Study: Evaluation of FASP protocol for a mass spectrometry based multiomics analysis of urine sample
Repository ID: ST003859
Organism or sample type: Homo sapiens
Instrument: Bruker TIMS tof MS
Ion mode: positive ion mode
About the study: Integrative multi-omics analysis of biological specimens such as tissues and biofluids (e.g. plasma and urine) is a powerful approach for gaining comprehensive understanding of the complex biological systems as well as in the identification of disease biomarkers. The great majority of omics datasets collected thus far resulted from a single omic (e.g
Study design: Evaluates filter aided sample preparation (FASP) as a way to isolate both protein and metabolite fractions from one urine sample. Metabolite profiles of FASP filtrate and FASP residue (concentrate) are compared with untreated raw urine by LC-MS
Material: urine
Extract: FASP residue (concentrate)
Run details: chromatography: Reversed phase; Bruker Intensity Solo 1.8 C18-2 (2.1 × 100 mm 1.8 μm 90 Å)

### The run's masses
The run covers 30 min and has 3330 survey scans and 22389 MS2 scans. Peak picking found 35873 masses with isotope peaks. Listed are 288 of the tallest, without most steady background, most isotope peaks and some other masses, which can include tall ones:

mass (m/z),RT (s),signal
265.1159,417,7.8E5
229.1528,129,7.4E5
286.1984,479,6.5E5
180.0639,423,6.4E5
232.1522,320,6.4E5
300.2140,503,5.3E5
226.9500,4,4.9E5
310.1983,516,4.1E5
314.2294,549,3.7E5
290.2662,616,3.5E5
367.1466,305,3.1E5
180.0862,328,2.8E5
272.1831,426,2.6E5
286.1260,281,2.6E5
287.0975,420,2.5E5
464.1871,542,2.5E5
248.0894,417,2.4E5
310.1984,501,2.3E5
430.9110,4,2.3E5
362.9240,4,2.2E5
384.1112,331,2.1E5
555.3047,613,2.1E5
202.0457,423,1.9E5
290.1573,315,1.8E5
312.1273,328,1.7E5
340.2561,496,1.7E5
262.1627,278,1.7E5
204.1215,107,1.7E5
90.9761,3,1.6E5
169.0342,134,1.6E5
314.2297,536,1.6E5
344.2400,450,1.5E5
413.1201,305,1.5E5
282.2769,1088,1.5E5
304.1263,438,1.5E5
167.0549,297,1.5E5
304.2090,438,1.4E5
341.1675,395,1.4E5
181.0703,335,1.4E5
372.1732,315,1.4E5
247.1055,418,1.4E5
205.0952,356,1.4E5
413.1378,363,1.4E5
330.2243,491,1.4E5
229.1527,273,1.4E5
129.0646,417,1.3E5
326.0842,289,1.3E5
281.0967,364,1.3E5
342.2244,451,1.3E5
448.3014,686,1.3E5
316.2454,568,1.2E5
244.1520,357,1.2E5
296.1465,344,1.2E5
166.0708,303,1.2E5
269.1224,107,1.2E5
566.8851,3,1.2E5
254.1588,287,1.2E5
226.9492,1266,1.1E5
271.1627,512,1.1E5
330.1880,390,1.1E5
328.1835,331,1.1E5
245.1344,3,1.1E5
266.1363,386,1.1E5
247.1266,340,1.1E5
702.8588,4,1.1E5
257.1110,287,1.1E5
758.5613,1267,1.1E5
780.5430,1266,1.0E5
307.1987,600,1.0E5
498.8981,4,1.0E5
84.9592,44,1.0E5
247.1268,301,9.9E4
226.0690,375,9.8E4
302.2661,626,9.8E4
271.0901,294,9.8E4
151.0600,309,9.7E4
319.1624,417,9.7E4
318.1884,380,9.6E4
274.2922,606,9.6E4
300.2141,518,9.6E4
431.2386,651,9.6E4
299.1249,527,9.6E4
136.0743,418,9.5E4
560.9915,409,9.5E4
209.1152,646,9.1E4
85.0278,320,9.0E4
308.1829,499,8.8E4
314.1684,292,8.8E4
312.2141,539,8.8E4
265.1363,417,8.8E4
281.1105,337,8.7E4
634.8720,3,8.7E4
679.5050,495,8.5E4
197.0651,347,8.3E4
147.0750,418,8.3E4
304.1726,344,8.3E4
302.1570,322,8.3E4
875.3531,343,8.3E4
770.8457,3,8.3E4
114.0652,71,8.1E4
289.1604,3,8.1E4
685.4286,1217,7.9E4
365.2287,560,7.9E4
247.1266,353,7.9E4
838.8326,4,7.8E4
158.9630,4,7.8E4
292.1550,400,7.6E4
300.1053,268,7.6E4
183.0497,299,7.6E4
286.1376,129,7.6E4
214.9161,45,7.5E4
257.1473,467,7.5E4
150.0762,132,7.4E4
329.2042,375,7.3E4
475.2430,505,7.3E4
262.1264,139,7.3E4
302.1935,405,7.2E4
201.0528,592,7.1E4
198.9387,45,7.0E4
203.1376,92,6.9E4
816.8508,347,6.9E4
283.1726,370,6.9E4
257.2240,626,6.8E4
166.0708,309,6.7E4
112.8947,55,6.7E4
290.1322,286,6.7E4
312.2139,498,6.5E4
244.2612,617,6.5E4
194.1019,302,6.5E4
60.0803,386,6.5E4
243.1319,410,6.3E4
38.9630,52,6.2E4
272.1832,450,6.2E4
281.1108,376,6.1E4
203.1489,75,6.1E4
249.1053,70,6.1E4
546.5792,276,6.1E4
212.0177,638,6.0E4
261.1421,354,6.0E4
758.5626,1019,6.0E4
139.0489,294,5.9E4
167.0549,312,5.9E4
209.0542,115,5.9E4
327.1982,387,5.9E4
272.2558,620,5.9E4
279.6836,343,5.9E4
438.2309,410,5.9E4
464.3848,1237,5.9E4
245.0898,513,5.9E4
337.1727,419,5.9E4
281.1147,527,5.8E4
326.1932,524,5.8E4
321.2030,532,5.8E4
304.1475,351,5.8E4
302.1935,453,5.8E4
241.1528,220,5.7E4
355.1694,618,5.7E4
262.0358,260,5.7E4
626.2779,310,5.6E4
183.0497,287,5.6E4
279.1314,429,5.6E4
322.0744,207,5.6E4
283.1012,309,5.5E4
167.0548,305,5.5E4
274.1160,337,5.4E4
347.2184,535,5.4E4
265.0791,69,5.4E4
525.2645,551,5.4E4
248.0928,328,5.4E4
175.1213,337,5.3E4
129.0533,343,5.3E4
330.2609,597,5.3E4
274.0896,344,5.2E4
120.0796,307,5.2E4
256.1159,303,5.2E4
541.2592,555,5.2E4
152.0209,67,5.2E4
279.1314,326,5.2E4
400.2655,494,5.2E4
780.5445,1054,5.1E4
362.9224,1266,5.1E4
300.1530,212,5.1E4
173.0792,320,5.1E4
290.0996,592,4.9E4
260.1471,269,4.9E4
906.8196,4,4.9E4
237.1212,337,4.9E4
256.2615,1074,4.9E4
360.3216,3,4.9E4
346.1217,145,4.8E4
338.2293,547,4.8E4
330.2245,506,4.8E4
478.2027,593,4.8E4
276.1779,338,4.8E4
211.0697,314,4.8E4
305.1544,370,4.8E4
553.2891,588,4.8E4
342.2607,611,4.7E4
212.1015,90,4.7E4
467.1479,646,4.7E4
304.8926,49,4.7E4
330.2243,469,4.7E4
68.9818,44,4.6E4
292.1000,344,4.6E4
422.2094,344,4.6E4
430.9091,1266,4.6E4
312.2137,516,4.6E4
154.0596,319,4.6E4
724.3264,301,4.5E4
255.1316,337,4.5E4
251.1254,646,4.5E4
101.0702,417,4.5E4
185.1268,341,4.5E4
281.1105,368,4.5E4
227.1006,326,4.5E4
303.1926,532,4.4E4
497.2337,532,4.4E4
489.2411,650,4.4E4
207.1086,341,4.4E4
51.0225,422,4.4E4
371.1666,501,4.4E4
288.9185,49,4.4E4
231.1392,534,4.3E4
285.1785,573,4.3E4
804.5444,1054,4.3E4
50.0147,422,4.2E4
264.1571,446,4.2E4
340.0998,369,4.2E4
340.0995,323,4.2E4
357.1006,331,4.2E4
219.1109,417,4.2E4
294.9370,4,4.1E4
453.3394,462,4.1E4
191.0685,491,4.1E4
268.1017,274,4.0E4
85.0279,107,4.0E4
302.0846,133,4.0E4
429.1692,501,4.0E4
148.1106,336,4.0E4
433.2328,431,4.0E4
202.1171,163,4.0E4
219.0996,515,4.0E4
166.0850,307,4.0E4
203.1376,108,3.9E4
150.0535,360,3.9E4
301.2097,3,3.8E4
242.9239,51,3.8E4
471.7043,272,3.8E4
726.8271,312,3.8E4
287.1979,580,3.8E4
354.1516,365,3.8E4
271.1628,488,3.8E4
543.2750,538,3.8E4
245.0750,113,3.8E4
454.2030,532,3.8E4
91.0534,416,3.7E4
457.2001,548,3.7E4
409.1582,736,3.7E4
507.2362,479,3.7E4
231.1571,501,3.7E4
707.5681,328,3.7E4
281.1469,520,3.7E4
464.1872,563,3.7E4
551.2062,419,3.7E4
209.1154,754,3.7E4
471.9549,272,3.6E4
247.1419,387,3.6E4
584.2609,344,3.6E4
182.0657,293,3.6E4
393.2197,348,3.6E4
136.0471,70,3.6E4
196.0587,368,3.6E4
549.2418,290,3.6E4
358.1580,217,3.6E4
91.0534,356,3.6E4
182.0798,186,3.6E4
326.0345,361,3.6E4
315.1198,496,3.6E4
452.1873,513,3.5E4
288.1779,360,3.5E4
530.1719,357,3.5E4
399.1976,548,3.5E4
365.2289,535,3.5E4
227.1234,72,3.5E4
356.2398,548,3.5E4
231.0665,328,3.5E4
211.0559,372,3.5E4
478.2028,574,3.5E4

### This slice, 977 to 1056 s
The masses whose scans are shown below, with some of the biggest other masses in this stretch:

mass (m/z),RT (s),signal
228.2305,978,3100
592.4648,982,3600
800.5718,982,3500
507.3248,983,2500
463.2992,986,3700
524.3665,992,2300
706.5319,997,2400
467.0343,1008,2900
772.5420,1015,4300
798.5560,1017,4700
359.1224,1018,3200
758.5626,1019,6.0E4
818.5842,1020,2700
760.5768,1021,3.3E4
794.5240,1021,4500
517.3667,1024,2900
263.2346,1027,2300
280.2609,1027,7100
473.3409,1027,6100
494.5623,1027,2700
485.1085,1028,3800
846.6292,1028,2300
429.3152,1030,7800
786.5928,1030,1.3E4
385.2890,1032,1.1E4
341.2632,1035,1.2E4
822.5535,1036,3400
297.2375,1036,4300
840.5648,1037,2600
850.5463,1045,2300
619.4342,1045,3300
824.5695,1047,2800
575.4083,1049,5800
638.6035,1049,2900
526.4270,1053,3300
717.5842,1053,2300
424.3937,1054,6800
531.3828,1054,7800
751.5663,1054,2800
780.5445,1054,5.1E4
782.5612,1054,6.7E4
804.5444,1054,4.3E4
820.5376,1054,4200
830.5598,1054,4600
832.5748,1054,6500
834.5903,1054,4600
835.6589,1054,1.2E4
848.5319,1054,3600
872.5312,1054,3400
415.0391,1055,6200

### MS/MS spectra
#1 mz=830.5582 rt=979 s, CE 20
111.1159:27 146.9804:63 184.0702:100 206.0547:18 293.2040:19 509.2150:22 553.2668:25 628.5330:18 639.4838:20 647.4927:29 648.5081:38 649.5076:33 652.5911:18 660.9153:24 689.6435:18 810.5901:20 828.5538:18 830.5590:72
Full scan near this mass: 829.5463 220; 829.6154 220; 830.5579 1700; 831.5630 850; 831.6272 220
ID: Ion formula probably C46H82NNaO8P+.
Annotated peaks: 111.1159 = C8H15+ | 146.9804 = C2H5NaO4P+ | 206.0547 = C5H14NNaO4P+ | 647.4927 = C34H73NaO7P+

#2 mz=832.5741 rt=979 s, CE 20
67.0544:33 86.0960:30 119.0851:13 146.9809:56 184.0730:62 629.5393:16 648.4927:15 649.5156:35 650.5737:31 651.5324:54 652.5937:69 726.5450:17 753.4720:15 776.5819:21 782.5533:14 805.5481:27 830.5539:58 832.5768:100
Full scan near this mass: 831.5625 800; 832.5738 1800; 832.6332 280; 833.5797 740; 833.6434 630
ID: Ion formula probably C48H83NO8P+. A better scan would help confirm this.

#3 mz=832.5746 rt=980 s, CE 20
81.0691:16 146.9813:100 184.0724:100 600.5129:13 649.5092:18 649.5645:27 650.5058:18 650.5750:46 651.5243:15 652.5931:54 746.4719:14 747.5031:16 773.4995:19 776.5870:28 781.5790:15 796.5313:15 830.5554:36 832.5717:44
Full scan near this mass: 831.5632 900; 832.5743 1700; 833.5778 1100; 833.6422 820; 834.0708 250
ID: Ion formula probably C48H83NO8P+. A better scan would help confirm this.

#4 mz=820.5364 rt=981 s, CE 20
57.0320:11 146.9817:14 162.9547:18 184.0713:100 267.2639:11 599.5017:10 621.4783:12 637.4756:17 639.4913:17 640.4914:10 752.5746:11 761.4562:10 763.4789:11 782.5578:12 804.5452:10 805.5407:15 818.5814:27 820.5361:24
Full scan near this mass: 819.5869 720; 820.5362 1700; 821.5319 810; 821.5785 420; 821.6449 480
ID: Ion formula probably C44H80NNaO9P+. Another ion of the same compound would help confirm this. The spectrum may be mixed.
Annotated peaks: 599.5017 = C42H65NO+• | 820.5361 = C44H80NNaO9P+ precursor

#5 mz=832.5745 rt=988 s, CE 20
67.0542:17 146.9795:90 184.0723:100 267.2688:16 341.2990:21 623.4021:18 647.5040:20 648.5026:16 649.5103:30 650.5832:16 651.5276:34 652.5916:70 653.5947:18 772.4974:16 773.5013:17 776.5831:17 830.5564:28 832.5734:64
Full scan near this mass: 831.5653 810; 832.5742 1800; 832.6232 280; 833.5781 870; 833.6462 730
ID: Ion formula probably C46H84NNaO8P+. Likely class: Glycerophospholipids.
Annotated peaks: 67.0542 = C5H7+ | 648.5026 = C37H72NNaO4P+ | 650.5832 = C44H76NO2+ | 773.5013 = C43H75NaO8P+ loss of C3H9N | 832.5734 = C46H84NNaO8P+ precursor

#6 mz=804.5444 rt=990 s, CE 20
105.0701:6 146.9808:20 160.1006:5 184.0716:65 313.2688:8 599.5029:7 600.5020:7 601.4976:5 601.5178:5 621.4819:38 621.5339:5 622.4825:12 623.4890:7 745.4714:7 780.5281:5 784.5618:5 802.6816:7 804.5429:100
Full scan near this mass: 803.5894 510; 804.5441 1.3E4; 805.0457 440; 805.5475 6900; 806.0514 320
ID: Losses from the precursor: C3H9N to 745.4714. Formula: undetermined. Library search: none.

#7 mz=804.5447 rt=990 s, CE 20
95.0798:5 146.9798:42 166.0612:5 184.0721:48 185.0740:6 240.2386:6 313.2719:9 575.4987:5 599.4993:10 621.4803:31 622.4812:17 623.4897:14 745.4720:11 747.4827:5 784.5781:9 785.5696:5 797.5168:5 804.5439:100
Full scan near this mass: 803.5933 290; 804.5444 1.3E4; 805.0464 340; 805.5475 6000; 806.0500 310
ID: Tentatively the lipid PC 38:7 (C46H78NO8P, [M+H]+).
Annotated peaks: 166.0612 = C5H13NO3P+ | 184.0721 = C5H15NO4P+ | 313.2719 = C19H37O3+ | 575.4987 = C37H67O4+ | 599.4993 = C39H67O4+ | 621.4803 = C34H70O7P+ | 804.5439 = C46H79NO8P+ precursor

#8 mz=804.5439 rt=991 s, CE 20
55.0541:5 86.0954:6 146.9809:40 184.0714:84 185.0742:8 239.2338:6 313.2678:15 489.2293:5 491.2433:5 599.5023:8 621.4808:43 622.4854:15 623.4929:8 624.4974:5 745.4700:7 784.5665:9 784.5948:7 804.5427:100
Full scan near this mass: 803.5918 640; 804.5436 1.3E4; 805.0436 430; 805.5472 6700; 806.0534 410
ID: Ion formula C44H80NNaO8P+; adduct and structure open. Likely class: Glycerophospholipids.
Annotated peaks: 55.0541 = C4H7+ | 86.0954 = C5H12N+ | 146.9809 = C2H5NaO4P+ | 745.4700 = C41H71NaO8P+ loss of C3H9N | 804.5427 = C44H80NNaO8P+ precursor

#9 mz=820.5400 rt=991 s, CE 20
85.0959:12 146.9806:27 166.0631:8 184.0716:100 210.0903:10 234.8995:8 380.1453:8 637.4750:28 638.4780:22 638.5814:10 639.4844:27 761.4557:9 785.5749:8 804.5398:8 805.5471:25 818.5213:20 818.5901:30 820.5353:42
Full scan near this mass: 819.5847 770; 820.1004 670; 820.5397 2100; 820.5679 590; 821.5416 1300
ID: Ion formula probably C44H80NNaO9P+. Likely class: Glycerophospholipids. Another ion of the same compound would help confirm this. The spectrum may be mixed.
Annotated peaks: 146.9806 = C2H5NaO4P+ | 166.0631 = C12H8N+ | 210.0903 = C14H12NO+ | 820.5353 = C44H80NNaO9P+ precursor

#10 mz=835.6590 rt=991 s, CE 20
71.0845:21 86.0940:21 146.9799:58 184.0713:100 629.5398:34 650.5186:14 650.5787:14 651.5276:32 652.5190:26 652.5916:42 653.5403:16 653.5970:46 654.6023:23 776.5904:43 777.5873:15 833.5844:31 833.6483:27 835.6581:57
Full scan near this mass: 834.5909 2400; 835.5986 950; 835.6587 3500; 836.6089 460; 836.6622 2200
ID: Ion formula probably C47H93N2NaO6P+. A better scan would help confirm this.
Annotated peaks: 71.0845 = C5H11+ | 650.5186 = C37H74NNaO4P+ | 835.6581 = C47H93N2NaO6P+ precursor

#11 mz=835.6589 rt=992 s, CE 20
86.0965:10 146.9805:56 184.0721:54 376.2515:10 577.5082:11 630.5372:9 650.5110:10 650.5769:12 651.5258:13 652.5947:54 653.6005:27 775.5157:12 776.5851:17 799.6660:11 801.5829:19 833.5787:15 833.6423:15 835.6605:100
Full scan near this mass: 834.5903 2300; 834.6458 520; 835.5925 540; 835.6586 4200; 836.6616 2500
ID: Ion formula probably C47H93N2NaO6P+.
Annotated peaks: 86.0965 = C5H12N+ | 146.9805 = C2H5NaO4P+ | 652.5947 = C42H79NNaO2+ | 776.5851 = C44H84NNaO6P+ loss of C3H9N | 835.6605 = C47H93N2NaO6P+ precursor

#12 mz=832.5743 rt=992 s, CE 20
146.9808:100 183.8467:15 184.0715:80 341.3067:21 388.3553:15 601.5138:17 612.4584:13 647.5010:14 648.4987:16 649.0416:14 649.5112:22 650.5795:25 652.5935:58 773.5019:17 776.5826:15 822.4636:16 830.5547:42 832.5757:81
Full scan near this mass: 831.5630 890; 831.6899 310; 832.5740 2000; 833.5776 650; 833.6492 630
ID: [M+Na]+ of PC 38:4, C46H84NO8P. Another ion of the same compound would help confirm this.
Annotated peaks: 146.9808 = C2H5NaO4P+ | 388.3553 = C26H46NO+ | 612.4584 = C38H62NO5+ | 652.5935 = C42H79NNaO2+ | 773.5019 = C43H75NaO8P+ loss of C3H9N | 832.5757 = C46H84NNaO8P+ precursor

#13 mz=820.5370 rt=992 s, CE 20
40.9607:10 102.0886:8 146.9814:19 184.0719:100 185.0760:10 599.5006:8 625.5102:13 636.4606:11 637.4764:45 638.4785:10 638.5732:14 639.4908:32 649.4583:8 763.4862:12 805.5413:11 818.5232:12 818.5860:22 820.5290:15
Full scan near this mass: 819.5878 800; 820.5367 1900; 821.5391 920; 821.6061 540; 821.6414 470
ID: Ion formula probably C44H80NNaO9P+. Another ion of the same compound would help confirm this. The spectrum may be mixed.
Annotated peaks: 146.9814 = C2H5NaO4P+ | 599.5006 = C39H67O4+

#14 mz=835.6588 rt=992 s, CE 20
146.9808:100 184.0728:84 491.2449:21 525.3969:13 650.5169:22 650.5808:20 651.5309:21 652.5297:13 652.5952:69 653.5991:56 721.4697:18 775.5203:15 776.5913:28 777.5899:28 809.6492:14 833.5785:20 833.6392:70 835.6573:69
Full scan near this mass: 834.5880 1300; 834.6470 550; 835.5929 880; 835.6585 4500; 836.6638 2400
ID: Ion formula probably C47H93N2NaO6P+.
Annotated peaks: 146.9808 = C2H5NaO4P+ | 651.5309 = C39H74NO4P+• | 652.5952 = C42H79NNaO2+ | 835.6573 = C47H93N2NaO6P+ precursor

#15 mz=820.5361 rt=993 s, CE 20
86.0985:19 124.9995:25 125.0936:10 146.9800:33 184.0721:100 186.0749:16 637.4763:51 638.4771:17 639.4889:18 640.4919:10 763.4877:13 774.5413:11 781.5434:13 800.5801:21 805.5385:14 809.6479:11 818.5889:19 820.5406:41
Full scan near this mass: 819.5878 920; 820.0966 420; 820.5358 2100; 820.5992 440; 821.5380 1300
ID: Ion formula probably C44H80NNaO9P+. Another ion of the same compound would help confirm this. The spectrum may be mixed.
Annotated peaks: 125.0936 = C6H14NaO+ | 146.9800 = C2H5NaO4P+ | 820.5406 = C44H80NNaO9P+ precursor

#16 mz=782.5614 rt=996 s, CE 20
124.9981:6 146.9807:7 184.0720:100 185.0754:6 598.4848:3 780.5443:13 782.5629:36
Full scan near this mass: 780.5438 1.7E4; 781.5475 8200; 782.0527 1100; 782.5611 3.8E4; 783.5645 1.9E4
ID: Ion formula probably C44H81NO8P+.
Annotated peaks: 124.9981 = C2H6O4P+ | 184.0720 = C5H15NO4P+ | 782.5629 = C44H81NO8P+ precursor

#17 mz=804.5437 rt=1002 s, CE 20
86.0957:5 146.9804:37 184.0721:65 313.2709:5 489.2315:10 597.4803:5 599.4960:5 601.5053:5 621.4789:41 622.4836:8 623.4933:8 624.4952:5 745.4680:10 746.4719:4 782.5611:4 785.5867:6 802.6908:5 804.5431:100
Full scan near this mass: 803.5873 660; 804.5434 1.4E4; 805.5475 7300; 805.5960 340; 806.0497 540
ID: Small ions: 86.0957 C5H12N+. Formula: undetermined. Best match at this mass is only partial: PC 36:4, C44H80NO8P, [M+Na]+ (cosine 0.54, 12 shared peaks).

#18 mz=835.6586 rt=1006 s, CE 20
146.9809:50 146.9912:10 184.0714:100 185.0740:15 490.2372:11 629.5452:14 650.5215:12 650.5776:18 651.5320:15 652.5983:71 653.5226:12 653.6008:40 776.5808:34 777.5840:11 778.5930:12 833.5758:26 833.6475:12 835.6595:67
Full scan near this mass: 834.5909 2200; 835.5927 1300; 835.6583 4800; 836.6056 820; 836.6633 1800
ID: Ion formula C47H93N2NaO6P+; adduct and structure open. Likely class: Sphingolipids.
Annotated peaks: 146.9809 = C2H5NaO4P+ | 651.5320 = C39H74NO4P+• | 652.5983 = C44H78NO2+ | 653.5226 = C39H74O5P+ | 835.6595 = C47H93N2NaO6P+ precursor

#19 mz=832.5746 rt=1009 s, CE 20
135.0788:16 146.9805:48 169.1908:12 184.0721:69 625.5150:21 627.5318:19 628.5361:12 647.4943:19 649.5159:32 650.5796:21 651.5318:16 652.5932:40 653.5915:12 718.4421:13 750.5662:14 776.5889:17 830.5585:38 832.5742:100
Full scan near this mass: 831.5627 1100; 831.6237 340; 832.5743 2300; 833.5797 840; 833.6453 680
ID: Ion formula C46H84NNaO8P+; adduct and structure open. Likely class: Glycerophospholipids. Another ion of the same compound would help confirm this.
Annotated peaks: 135.0788 = C9H11O+ | 146.9805 = C2H5NaO4P+ | 625.5150 = C41H69O4+ | 627.5318 = C41H71O4+ | 649.5159 = C43H69O4+ | 651.5318 = C43H71O4+ | 832.5742 = C46H84NNaO8P+ precursor

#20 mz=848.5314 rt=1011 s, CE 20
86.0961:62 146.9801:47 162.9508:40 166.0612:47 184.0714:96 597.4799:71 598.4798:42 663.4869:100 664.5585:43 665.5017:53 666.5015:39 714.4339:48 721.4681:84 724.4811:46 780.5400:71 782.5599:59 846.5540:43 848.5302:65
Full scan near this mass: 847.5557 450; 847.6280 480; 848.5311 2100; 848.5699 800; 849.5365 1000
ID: Small ions: 86.0961 C5H12N+. Formula: undetermined. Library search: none.

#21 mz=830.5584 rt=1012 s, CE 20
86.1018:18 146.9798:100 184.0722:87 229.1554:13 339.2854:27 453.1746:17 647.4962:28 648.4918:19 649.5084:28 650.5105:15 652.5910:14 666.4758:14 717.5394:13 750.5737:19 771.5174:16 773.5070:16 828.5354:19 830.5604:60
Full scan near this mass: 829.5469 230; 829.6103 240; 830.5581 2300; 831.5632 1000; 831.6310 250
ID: Tentatively the lipid PC 38:5 (C46H82NO8P, [M+Na]+). The call may need more than this one scan.
Annotated peaks: 146.9798 = C2H5NaO4P+ | 229.1554 = C14H22NaO+ | 339.2854 = C19H40NaO3+ | 650.5105 = C42H68NO4+ | 830.5604 = C46H82NNaO8P+ precursor

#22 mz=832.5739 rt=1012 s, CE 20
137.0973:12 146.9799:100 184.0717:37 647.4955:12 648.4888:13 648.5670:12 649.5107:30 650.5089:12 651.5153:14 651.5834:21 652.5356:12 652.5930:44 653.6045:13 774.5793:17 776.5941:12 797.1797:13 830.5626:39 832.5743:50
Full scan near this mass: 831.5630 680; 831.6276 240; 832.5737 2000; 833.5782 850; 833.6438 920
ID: Probably PC 38:4, C46H84NO8P, as [M+Na]+. Another ion of the same compound would help confirm this.
Annotated peaks: 146.9799 = C2H5NaO4P+ | 648.4888 = C33H72NNaO7P+ | 648.5670 = C44H74NO2+ | 651.5834 = C39H80NaO5+ | 652.5356 = C37H76NNaO4P+ | 653.6045 = C41H81O5+ | 832.5743 = C46H84NNaO8P+ precursor

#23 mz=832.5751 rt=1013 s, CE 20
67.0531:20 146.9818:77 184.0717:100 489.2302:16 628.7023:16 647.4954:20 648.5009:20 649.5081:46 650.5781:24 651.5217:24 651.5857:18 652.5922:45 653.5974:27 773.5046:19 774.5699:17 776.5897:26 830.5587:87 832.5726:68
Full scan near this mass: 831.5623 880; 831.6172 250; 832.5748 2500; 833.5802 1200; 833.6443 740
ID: Ion formula C46H84NNaO8P+; adduct and structure open. Another ion of the same compound would help confirm this.

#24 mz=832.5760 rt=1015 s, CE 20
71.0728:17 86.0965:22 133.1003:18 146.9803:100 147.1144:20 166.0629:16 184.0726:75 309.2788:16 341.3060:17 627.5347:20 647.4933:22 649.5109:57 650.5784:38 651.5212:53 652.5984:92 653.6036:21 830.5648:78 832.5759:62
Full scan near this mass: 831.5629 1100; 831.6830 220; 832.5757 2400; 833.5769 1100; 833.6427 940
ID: Probably PC 38:4, C46H84NO8P, as [M+Na]+. Another ion of the same compound would help confirm this.
Annotated peaks: 86.0965 = C5H12N+ | 133.1003 = C10H13+ | 146.9803 = C2H5NaO4P+ | 341.3060 = C24H39N+• | 627.5347 = C44H69NO+• | 647.4933 = C34H73NaO7P+ | 652.5984 = C44H78NO2+ | 832.5759 = C46H84NNaO8P+ precursor

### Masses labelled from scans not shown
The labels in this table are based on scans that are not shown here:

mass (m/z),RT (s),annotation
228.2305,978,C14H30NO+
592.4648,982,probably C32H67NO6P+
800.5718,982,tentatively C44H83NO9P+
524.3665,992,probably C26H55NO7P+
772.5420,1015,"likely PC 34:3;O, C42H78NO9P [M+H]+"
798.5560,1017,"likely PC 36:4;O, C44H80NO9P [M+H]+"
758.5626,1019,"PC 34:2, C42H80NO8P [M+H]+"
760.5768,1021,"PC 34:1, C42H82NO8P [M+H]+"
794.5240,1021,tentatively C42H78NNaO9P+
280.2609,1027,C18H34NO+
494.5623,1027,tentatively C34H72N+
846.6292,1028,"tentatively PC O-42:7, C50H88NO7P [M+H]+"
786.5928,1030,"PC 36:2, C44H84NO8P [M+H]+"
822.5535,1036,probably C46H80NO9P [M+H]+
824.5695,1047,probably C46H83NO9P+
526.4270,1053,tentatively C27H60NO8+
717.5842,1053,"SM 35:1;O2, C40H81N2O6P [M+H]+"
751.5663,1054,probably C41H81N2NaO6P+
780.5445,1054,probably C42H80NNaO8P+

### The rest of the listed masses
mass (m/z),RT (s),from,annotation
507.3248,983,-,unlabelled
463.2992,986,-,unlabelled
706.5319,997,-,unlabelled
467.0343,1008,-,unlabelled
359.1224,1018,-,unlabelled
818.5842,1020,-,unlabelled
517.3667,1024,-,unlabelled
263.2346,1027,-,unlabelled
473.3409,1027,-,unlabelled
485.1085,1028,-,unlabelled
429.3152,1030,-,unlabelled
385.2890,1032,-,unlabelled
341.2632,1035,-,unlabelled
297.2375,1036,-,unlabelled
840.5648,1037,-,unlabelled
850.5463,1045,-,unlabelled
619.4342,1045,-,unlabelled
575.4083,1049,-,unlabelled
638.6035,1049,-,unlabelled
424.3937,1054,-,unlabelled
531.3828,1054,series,"likely a PEG-type polymer or detergent, one of a series 44.026 Da apart in neutral mass"
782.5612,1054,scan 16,tentatively C44H81NO8P+
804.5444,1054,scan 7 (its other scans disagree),"tentatively PC 38:7, C46H78NO8P [M+H]+"
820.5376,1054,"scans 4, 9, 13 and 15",tentatively C44H80NNaO9P+ (the spectrum may be mixed)
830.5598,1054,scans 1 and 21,"tentatively PC 38:5, C46H82NO8P [M+Na]+"
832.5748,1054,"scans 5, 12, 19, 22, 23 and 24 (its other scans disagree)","likely PC 38:4, C46H84NO8P [M+Na]+"
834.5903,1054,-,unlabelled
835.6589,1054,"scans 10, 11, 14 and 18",tentatively C47H93N2NaO6P+
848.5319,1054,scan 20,unlabelled
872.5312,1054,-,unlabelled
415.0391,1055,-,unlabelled